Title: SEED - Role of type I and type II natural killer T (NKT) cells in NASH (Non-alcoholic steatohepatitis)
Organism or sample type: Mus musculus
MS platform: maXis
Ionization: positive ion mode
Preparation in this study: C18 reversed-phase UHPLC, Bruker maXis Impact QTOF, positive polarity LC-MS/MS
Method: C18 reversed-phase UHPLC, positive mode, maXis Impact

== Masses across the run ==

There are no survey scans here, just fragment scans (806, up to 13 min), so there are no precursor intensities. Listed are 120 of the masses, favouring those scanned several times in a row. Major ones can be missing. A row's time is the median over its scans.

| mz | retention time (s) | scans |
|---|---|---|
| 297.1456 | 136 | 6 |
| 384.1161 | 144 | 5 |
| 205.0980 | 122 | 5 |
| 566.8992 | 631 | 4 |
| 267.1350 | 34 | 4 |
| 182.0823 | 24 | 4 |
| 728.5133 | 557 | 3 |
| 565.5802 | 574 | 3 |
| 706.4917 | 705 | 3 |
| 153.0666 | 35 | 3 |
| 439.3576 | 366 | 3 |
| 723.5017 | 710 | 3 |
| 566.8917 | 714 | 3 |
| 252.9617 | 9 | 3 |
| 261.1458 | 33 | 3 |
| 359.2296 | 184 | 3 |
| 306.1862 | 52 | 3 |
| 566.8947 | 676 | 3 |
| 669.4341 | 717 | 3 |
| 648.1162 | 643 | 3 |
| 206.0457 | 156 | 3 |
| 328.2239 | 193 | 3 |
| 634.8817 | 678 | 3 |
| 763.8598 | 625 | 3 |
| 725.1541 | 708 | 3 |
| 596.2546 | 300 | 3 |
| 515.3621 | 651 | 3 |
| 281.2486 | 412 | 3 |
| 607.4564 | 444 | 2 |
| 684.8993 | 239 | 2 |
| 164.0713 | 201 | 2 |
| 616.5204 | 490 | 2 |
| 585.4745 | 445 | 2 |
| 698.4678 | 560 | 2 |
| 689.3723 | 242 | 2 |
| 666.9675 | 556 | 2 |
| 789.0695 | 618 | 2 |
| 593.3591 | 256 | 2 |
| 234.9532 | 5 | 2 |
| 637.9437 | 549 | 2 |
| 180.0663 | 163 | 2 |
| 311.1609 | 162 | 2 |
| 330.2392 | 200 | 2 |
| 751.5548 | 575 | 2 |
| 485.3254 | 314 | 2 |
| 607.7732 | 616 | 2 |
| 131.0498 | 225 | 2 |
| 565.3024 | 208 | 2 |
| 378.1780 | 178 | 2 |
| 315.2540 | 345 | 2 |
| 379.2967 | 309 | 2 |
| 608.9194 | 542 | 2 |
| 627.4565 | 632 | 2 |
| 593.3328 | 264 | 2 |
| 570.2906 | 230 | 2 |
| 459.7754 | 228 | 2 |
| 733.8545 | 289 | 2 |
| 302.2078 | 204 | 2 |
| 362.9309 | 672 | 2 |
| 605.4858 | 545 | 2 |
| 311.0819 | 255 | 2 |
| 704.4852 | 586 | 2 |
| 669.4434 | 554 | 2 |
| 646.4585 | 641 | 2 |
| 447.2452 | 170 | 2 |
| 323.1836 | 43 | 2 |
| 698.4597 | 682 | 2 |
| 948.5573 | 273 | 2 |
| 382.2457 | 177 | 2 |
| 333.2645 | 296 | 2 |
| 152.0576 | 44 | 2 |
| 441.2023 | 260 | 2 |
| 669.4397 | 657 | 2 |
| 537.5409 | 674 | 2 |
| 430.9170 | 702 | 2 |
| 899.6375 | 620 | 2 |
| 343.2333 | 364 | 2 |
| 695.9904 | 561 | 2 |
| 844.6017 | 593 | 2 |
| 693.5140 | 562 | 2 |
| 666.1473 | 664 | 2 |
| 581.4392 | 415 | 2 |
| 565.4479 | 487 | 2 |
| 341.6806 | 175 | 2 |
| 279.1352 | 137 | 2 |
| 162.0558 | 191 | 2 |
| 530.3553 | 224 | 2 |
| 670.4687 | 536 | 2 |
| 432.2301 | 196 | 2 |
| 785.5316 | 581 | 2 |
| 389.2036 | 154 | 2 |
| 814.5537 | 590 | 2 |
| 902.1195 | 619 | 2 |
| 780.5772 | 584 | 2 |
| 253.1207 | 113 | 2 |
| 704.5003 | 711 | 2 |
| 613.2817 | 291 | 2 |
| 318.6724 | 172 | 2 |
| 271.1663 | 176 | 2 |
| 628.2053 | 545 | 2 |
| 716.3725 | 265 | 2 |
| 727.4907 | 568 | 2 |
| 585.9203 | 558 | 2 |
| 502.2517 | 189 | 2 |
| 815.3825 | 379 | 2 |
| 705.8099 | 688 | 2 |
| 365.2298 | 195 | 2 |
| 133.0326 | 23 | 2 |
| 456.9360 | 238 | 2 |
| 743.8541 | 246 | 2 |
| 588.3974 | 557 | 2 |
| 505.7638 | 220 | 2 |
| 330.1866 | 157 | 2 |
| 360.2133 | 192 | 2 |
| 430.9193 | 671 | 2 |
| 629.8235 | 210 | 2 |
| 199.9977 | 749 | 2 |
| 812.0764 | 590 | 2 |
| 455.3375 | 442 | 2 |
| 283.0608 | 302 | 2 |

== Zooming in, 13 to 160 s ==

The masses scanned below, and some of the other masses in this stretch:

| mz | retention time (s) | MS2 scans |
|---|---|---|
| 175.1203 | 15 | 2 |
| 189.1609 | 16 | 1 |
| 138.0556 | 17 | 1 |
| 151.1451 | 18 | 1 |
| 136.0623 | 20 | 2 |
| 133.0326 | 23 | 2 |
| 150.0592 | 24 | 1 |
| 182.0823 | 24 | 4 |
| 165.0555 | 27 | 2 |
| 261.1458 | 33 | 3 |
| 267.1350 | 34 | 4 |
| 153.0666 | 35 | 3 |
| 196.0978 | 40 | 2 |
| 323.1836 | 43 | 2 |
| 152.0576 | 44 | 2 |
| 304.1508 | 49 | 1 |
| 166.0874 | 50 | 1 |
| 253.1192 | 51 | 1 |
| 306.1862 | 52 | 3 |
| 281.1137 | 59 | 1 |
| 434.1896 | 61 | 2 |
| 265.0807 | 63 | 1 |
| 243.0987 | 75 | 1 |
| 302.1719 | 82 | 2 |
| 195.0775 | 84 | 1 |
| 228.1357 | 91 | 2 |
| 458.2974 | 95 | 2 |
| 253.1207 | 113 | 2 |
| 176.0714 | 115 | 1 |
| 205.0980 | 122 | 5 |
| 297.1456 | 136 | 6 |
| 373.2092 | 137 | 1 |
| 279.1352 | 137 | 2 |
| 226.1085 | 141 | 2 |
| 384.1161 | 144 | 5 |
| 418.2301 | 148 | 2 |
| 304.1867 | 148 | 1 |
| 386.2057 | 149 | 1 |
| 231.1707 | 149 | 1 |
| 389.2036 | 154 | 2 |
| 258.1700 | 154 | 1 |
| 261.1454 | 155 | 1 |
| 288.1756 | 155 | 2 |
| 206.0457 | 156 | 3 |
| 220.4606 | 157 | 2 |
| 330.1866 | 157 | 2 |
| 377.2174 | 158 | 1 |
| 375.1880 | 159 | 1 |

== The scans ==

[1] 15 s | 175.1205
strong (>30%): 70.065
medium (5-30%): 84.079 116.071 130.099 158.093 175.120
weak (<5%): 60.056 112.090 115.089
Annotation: [M+H]+ of C6H14N4O2, probably Arginine, NC(N)=NCCCC(N)C(=O)O. Estimated probability 0.85. Likely class: Carboxylic acids and derivatives.
Peaks: m/z 175.120 C6H15N4O2+ (precursor); m/z 158.093 C6H12N3O2+; m/z 130.099 C5H12N3O+; m/z 116.071 C5H10NO2+ from *CCCC(N)C(=O)O; m/z 70.065 C4H8N+
Chance of each structure for C6H14N4O2 [M+H]+: Arginine, NC(N)=NCCCC(N)C(=O)O 85%; none of these 15%

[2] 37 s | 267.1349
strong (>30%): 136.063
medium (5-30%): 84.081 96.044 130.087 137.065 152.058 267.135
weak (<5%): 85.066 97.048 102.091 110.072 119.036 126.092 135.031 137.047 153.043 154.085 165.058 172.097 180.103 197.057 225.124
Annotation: Ion formula C13H19N2O4+; adduct and structure open. Estimated probability 0.94. Likely class: Carboxylic acids and derivatives. This scan alone may not settle the call.
Peaks: m/z 267.135 C13H19N2O4+ (precursor); m/z 152.058 C7H8N2O2+•; m/z 136.063 C7H8N2O+•; m/z 130.087 C6H12NO2+; m/z 96.044 C5H6NO+; m/z 84.081 C5H10N+
Chance of each structure for C13H18N2O4 [M+H]+: CC(=O)NC(CCCCn1ccc(=O)cc1)C(=O)O (in silico) 10%; CC(=O)NC(CCCC[n+]1cccc(O)c1)C(=O)[O-] (in silico) 3%; none of these 87%

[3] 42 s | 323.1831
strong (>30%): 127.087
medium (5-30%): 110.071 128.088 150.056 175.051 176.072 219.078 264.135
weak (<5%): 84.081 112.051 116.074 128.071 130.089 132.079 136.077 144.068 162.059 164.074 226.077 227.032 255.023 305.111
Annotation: Tentative composition C14H23N6O3+. Estimated probability 0.58.
Peaks: m/z 264.135 C13H18N3O3+; m/z 219.078 C11H11N2O3+; m/z 176.072 C10H10NO2+; m/z 175.051 C9H7N2O2+; m/z 150.056 C8H8NO2+; m/z 136.077 C8H10NO+; m/z 128.071 C6H10NO2+; m/z 127.087 C6H11N2O+; m/z 112.051 C4H6N3O+; m/z 110.071 C5H8N3+; m/z 84.081 C5H10N+

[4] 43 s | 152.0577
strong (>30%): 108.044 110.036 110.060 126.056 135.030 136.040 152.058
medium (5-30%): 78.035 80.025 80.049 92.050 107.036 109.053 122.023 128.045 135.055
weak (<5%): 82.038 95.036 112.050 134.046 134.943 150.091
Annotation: Ion formula C5H6N5O+; adduct and structure open. This scan alone may not settle the call. Estimated probability 0.93.
Peaks: m/z 152.058 C5H6N5O+ (precursor); m/z 136.040 C5H4N4O+•; m/z 135.030 C5H3N4O+; m/z 112.050 C4H6N3O+; m/z 110.036 C4H4N3O+; m/z 108.044 C4H4N4+•; m/z 107.036 C4H3N4+; m/z 80.025 C3H2N3+

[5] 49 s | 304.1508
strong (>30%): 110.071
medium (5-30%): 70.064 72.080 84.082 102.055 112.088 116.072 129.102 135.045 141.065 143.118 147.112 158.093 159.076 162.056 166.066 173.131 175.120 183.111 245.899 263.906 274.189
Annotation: C12H22N3O6+; most likely C12H21N3O6 as [M+H]+. No structure assigned. This scan alone may not settle the call. Estimated probability 0.82.
Peaks: m/z 162.056 C9H8NO2+; m/z 159.076 C6H11N2O3+; m/z 158.093 C6H12N3O2+; m/z 143.118 C7H15N2O+; m/z 135.045 C8H7O2+; m/z 129.102 C6H13N2O+; m/z 112.088 C5H10N3+; m/z 110.071 C5H8N3+; m/z 102.055 C4H8NO2+; m/z 84.082 C5H10N+; m/z 72.080 C4H10N+
Chance of each structure for C12H21N3O6 [M+H]+: Gly-Ile-Asp, CCC(C)C(NC(=O)CN)C(=O)NC(CC(=O)O)C(=O)O 8%; Gly-Leu-Asp, CC(C)CC(NC(=O)CN)C(=O)NC(CC(=O)O)C(=O)O 3%; none of these 89%

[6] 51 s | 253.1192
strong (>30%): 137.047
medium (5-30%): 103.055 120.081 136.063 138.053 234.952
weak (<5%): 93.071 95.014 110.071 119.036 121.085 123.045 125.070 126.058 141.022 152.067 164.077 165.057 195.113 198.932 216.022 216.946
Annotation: Ion formula C12H17N2O4+; adduct and structure open.

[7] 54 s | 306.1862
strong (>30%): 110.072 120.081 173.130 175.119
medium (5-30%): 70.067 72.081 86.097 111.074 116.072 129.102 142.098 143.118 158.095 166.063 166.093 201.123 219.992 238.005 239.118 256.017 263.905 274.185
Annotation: Low-mass fragments fit 120.081 C8H10N+, 116.072 C5H10NO2+, 86.097 C5H12N+, 72.081 C4H10N+. Possible markers: 120.081 (phenylalanine immonium), 86.097 (leucine or isoleucine immonium). Formula: undetermined. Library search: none.

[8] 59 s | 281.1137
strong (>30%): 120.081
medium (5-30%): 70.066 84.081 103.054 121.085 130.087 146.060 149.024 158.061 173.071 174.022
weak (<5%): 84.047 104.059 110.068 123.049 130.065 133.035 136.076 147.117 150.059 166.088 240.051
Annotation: Tentative composition C13H17N2O5+. Estimated probability 0.74. Likely class: Carboxylic acids and derivatives.
Peaks: m/z 173.071 C10H9N2O+; m/z 158.061 C10H8NO+; m/z 149.024 C8H5O3+; m/z 146.060 C9H8NO+; m/z 136.076 C8H10NO+; m/z 130.087 C6H12NO2+; m/z 120.081 C8H10N+; m/z 103.054 C8H7+; m/z 84.081 C5H10N+; m/z 70.066 C4H8N+
Chance of each structure for C13H16N2O5 [M+H]+: H-phe-asp-oh, NC(Cc1ccccc1)C(=O)NC(CC(=O)O)C(=O)O 46%; none of these 54%

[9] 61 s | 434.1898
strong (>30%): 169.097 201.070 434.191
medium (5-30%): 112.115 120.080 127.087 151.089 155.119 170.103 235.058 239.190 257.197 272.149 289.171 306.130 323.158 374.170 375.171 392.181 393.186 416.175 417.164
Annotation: C17H32N5O4S2+; most likely C17H31N5O4S2 as [M+H]+. No structure assigned. This scan alone may not settle the call. Estimated probability 0.79.
Peaks: m/z 434.191 C17H32N5O4S2+ (precursor); m/z 417.164 C17H29N4O4S2+; m/z 392.181 C15H30N5O3S2+; m/z 374.170 C15H28N5O2S2+; m/z 323.158 C12H27N4O2S2+; m/z 289.171 C12H25N4O2S+; m/z 272.149 C11H20N4O4+•; m/z 257.197 C12H25N4O2+; m/z 170.103 C6H12N5O+; m/z 169.097 C8H13N2O2+; m/z 155.119 C8H15N2O+; m/z 127.087 C6H11N2O+; m/z 120.080 C8H10N+

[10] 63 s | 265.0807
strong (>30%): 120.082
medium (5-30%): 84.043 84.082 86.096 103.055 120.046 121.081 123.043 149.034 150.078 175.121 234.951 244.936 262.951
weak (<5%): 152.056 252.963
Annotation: Low-mass fragments fit 120.082 C8H10N+, 86.096 C5H12N+, 84.082 C5H10N+. Possible markers: 120.082 (phenylalanine immonium). Formula: undetermined. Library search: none.

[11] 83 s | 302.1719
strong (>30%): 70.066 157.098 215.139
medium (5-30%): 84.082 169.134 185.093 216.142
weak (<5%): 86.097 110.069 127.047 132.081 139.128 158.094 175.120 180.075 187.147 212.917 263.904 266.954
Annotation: Tentatively Ser-Pro-Val, CC(C)C(NC(=O)C1CCCN1C(=O)C(N)CO)C(=O)O or a related isomer (C13H23N3O5, [M+H]+). Estimated probability 0.50.
Peaks: m/z 215.139 C10H19N2O3+; m/z 185.093 C8H13N2O3+; m/z 169.134 C9H17N2O+; m/z 157.098 C7H13N2O2+; m/z 84.082 C5H10N+; m/z 70.066 C4H8N+
Chance of each structure for C13H23N3O5 [M+H]+: Ser-Pro-Val, CC(C)C(NC(=O)C1CCCN1C(=O)C(N)CO)C(=O)O 33%; none of these 67%

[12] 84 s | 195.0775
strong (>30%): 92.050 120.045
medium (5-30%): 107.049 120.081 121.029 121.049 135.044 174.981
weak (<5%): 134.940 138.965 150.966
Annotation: [M+H]+ of C9H10N2O3; probably 4-Aminohippuric acid, Nc1ccc(C(=O)NCC(=O)O)cc1 or a near isomer. Estimated probability 0.71. Likely class: Benzene and substituted derivatives.
Peaks: m/z 135.044 C8H7O2+; m/z 121.029 C7H5O2+; m/z 120.081 C8H10N+; m/z 120.045 C7H6NO+; m/z 107.049 C7H7O+; m/z 92.050 C6H6N+
Chance of each structure for C9H10N2O3 [M+H]+: 4-Aminohippuric acid, Nc1ccc(C(=O)NCC(=O)O)cc1 40%; none of these 60%

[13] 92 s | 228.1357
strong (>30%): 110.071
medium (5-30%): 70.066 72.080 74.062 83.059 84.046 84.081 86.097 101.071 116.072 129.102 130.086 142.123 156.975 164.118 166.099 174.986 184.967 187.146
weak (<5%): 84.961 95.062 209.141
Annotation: Low-mass fragments fit 164.118 C9H14N3+, 116.072 C5H10NO2+, 101.071 C4H9N2O+, 86.097 C5H12N+, 84.081 C5H10N+, 84.046 C4H6NO+, 72.080 C4H10N+, 70.066 C4H8N+. Possible markers: 86.097 (leucine or isoleucine immonium), 84.081 (lysine or pipecolate immonium), 70.066 (proline immonium). Ranked ion formulas (unconfirmed): C10H18N3O3+ 0.20. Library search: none.

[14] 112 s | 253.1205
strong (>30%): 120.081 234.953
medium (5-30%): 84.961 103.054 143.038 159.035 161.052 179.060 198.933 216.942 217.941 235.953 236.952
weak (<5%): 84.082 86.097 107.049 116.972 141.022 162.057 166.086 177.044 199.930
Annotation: Tentative composition C12H17N2O4+. Much of the strong signal is not assigned to this ion.

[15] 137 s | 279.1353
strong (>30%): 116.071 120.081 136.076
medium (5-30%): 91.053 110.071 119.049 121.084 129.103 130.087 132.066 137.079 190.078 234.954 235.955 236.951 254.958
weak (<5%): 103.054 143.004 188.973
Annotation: Tentatively tyrosyl-proline, NC(Cc1ccc(O)cc1)C(=O)N1CCCC1C(=O)O or a related isomer (C14H18N2O4, [M+H]+). Estimated probability 0.65. Likely class: Carboxylic acids and derivatives.
Peaks: m/z 136.076 C8H10NO+; m/z 132.066 C5H10NO3+; m/z 130.087 C6H12NO2+; m/z 129.103 C6H13N2O+; m/z 120.081 C8H10N+; m/z 119.049 C8H7O+; m/z 116.071 C5H10NO2+; m/z 103.054 C8H7+

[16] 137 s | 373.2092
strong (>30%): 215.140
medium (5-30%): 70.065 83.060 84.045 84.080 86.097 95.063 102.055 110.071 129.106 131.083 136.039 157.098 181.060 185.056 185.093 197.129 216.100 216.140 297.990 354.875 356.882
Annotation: C16H29N4O6+; most likely C16H28N4O6 as [M+H]+. No structure assigned. Estimated probability 0.89. Likely class: Polypeptides. This scan alone may not settle the call.
Peaks: m/z 216.100 C8H14N3O4+; m/z 215.140 C10H19N2O3+; m/z 197.129 C10H17N2O2+; m/z 185.093 C8H13N2O3+; m/z 185.056 C7H9N2O4+; m/z 157.098 C7H13N2O2+; m/z 131.083 C5H11N2O2+; m/z 110.071 C5H8N3+; m/z 102.055 C4H8NO2+; m/z 86.097 C5H12N+; m/z 84.080 C5H10N+; m/z 84.045 C4H6NO+; m/z 83.060 C4H7N2+; m/z 70.065 C4H8N+
Chance of each structure for C16H28N4O6 [M+H]+: CC(N)C(=O)NC(CO)C(=O)N1CCCC1C(=O)NC(C(=O)O)C(C)C (in silico) 5%; CC(C)C(NC(=O)C1CCCN1C(=O)C(NC(=O)CN)C(C)O)C(=O)O (in silico) 4%; CC(NC(=O)C(N)CO)C(=O)N1CCCC1C(=O)NC(C(=O)O)C(C)C (in silico) 3%; none of these 88%

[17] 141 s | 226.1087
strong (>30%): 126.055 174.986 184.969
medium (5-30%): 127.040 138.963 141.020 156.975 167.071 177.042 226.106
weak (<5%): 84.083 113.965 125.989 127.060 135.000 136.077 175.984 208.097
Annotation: Tentative composition C11H16NO4+. Estimated probability 0.63.
Peaks: m/z 226.106 C11H16NO4+ (precursor); m/z 208.097 C11H14NO3+; m/z 167.071 C9H11O3+; m/z 136.077 C8H10NO+; m/z 127.040 C6H7O3+; m/z 126.055 C6H8NO2+

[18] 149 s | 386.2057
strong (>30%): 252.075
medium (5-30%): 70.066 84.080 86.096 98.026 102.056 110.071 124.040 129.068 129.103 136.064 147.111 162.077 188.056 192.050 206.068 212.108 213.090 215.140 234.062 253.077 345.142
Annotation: Low-mass fragments fit 102.056 C4H8NO2+, 86.096 C5H12N+, 84.080 C5H10N+, 70.066 C4H8N+. Formula: undetermined. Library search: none.

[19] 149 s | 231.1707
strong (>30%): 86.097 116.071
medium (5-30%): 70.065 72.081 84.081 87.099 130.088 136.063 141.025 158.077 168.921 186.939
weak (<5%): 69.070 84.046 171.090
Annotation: Tentatively H-Ile-Val-OH, CCC(C)C(N)C(=O)NC(C(=O)O)C(C)C or a related isomer (C11H22N2O3, [M+H]+). Estimated probability 0.58. Likely class: Carboxylic acids and derivatives.
Peaks: m/z 130.088 C6H12NO2+; m/z 116.071 C5H10NO2+; m/z 86.097 C5H12N+; m/z 84.081 C5H10N+; m/z 84.046 C4H6NO+; m/z 72.081 C4H10N+; m/z 70.065 C4H8N+; m/z 69.070 C5H9+
Chance of each structure for C11H22N2O3 [M+H]+: H-Ile-Val-OH, CCC(C)C(N)C(=O)NC(C(=O)O)C(C)C 11%; Leucylvaline, CC(C)CC(N)C(=O)NC(C(=O)O)C(C)C 9%; none of these 80%

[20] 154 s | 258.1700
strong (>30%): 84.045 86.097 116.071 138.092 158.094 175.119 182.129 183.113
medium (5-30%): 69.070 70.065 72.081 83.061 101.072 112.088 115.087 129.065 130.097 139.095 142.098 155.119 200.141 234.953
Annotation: Low-mass fragments fit 116.071 C5H10NO2+, 86.097 C5H12N+, 84.045 C4H6NO+, 83.061 C4H7N2+, 72.081 C4H10N+, 70.065 C4H8N+, 69.070 C5H9+. Possible markers: 86.097 (leucine or isoleucine immonium), 84.045 (glutamate or glutamine fragment), 70.065 (proline immonium). Formula: undetermined. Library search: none.

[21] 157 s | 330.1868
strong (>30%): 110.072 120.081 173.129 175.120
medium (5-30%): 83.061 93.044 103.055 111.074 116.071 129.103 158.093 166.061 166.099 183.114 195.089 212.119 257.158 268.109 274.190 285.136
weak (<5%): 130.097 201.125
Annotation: Low-mass fragments fit 129.103 C6H13N2O+, 120.081 C8H10N+, 116.071 C5H10NO2+, 103.055 C8H7+, 83.061 C4H7N2+. Possible markers: 120.081 (phenylalanine immonium). Formula: undetermined. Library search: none.

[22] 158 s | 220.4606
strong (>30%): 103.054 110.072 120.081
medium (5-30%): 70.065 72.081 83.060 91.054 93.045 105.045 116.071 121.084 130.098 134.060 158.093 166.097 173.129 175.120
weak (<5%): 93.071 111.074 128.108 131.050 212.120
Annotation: Formula: undetermined. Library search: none.

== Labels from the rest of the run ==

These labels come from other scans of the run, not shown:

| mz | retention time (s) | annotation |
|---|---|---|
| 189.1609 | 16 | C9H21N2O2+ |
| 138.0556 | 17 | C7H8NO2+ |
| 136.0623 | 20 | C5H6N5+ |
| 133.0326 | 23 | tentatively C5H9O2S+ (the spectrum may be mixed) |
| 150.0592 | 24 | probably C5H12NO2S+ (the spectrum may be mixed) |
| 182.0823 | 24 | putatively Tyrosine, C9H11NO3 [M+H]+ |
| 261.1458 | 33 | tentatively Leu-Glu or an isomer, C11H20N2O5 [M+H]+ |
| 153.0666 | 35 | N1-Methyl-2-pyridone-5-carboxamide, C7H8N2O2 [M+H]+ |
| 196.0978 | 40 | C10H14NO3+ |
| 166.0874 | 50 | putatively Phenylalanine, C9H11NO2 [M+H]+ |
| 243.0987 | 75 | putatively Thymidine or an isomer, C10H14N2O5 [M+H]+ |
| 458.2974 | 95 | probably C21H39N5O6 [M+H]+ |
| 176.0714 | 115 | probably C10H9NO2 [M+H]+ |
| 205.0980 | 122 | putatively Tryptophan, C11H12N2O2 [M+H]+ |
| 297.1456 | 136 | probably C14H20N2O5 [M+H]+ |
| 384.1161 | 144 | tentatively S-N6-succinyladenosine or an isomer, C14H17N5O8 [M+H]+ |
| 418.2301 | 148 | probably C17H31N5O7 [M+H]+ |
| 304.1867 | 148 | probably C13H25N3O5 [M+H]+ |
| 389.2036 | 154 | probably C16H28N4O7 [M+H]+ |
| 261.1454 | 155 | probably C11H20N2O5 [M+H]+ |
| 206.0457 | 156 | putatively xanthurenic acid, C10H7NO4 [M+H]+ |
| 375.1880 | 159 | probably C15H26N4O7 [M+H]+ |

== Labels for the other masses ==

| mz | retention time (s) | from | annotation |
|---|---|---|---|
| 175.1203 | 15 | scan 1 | likely Arginine, C6H14N4O2 [M+H]+ |
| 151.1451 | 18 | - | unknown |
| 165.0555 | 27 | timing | probably [M+H-NH3]+ of the molecule that gives 182.0823 (putatively Tyrosine) |
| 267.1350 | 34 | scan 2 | probably C13H19N2O4+ |
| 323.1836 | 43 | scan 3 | tentatively C14H23N6O3+ |
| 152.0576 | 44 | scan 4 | probably C5H6N5O+ |
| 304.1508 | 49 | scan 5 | probably C12H21N3O6 [M+H]+ |
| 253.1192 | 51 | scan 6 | probably C12H17N2O4+ |
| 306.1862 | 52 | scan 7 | unknown |
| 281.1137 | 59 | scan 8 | tentatively C13H17N2O5+ |
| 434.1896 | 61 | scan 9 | probably C17H31N5O4S2 [M+H]+ |
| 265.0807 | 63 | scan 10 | unknown |
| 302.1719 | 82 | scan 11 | tentatively Ser-Pro-Val or an isomer, C13H23N3O5 [M+H]+ |
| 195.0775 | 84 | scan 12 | likely 4-Aminohippuric acid or an isomer, C9H10N2O3 [M+H]+ |
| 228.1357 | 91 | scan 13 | unknown |
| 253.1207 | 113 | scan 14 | tentatively C12H17N2O4+ (the spectrum may be mixed) |
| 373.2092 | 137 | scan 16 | probably C16H28N4O6 [M+H]+ |
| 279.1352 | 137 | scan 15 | tentatively tyrosyl-proline or an isomer, C14H18N2O4 [M+H]+ |
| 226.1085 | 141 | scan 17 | tentatively C11H16NO4+ |
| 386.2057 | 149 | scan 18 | unknown |
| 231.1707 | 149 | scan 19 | tentatively H-Ile-Val-OH or an isomer, C11H22N2O3 [M+H]+ |
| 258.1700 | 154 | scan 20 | unknown |
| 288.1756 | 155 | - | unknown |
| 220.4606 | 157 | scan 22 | unknown |
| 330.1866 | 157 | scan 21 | unknown |
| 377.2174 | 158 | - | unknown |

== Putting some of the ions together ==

- At 24 s, 2 masses probably come from one molecule, putatively Tyrosine (C9H11NO3): 182.0823 [M+H]+ and 165.0555 [M+H-NH3]+.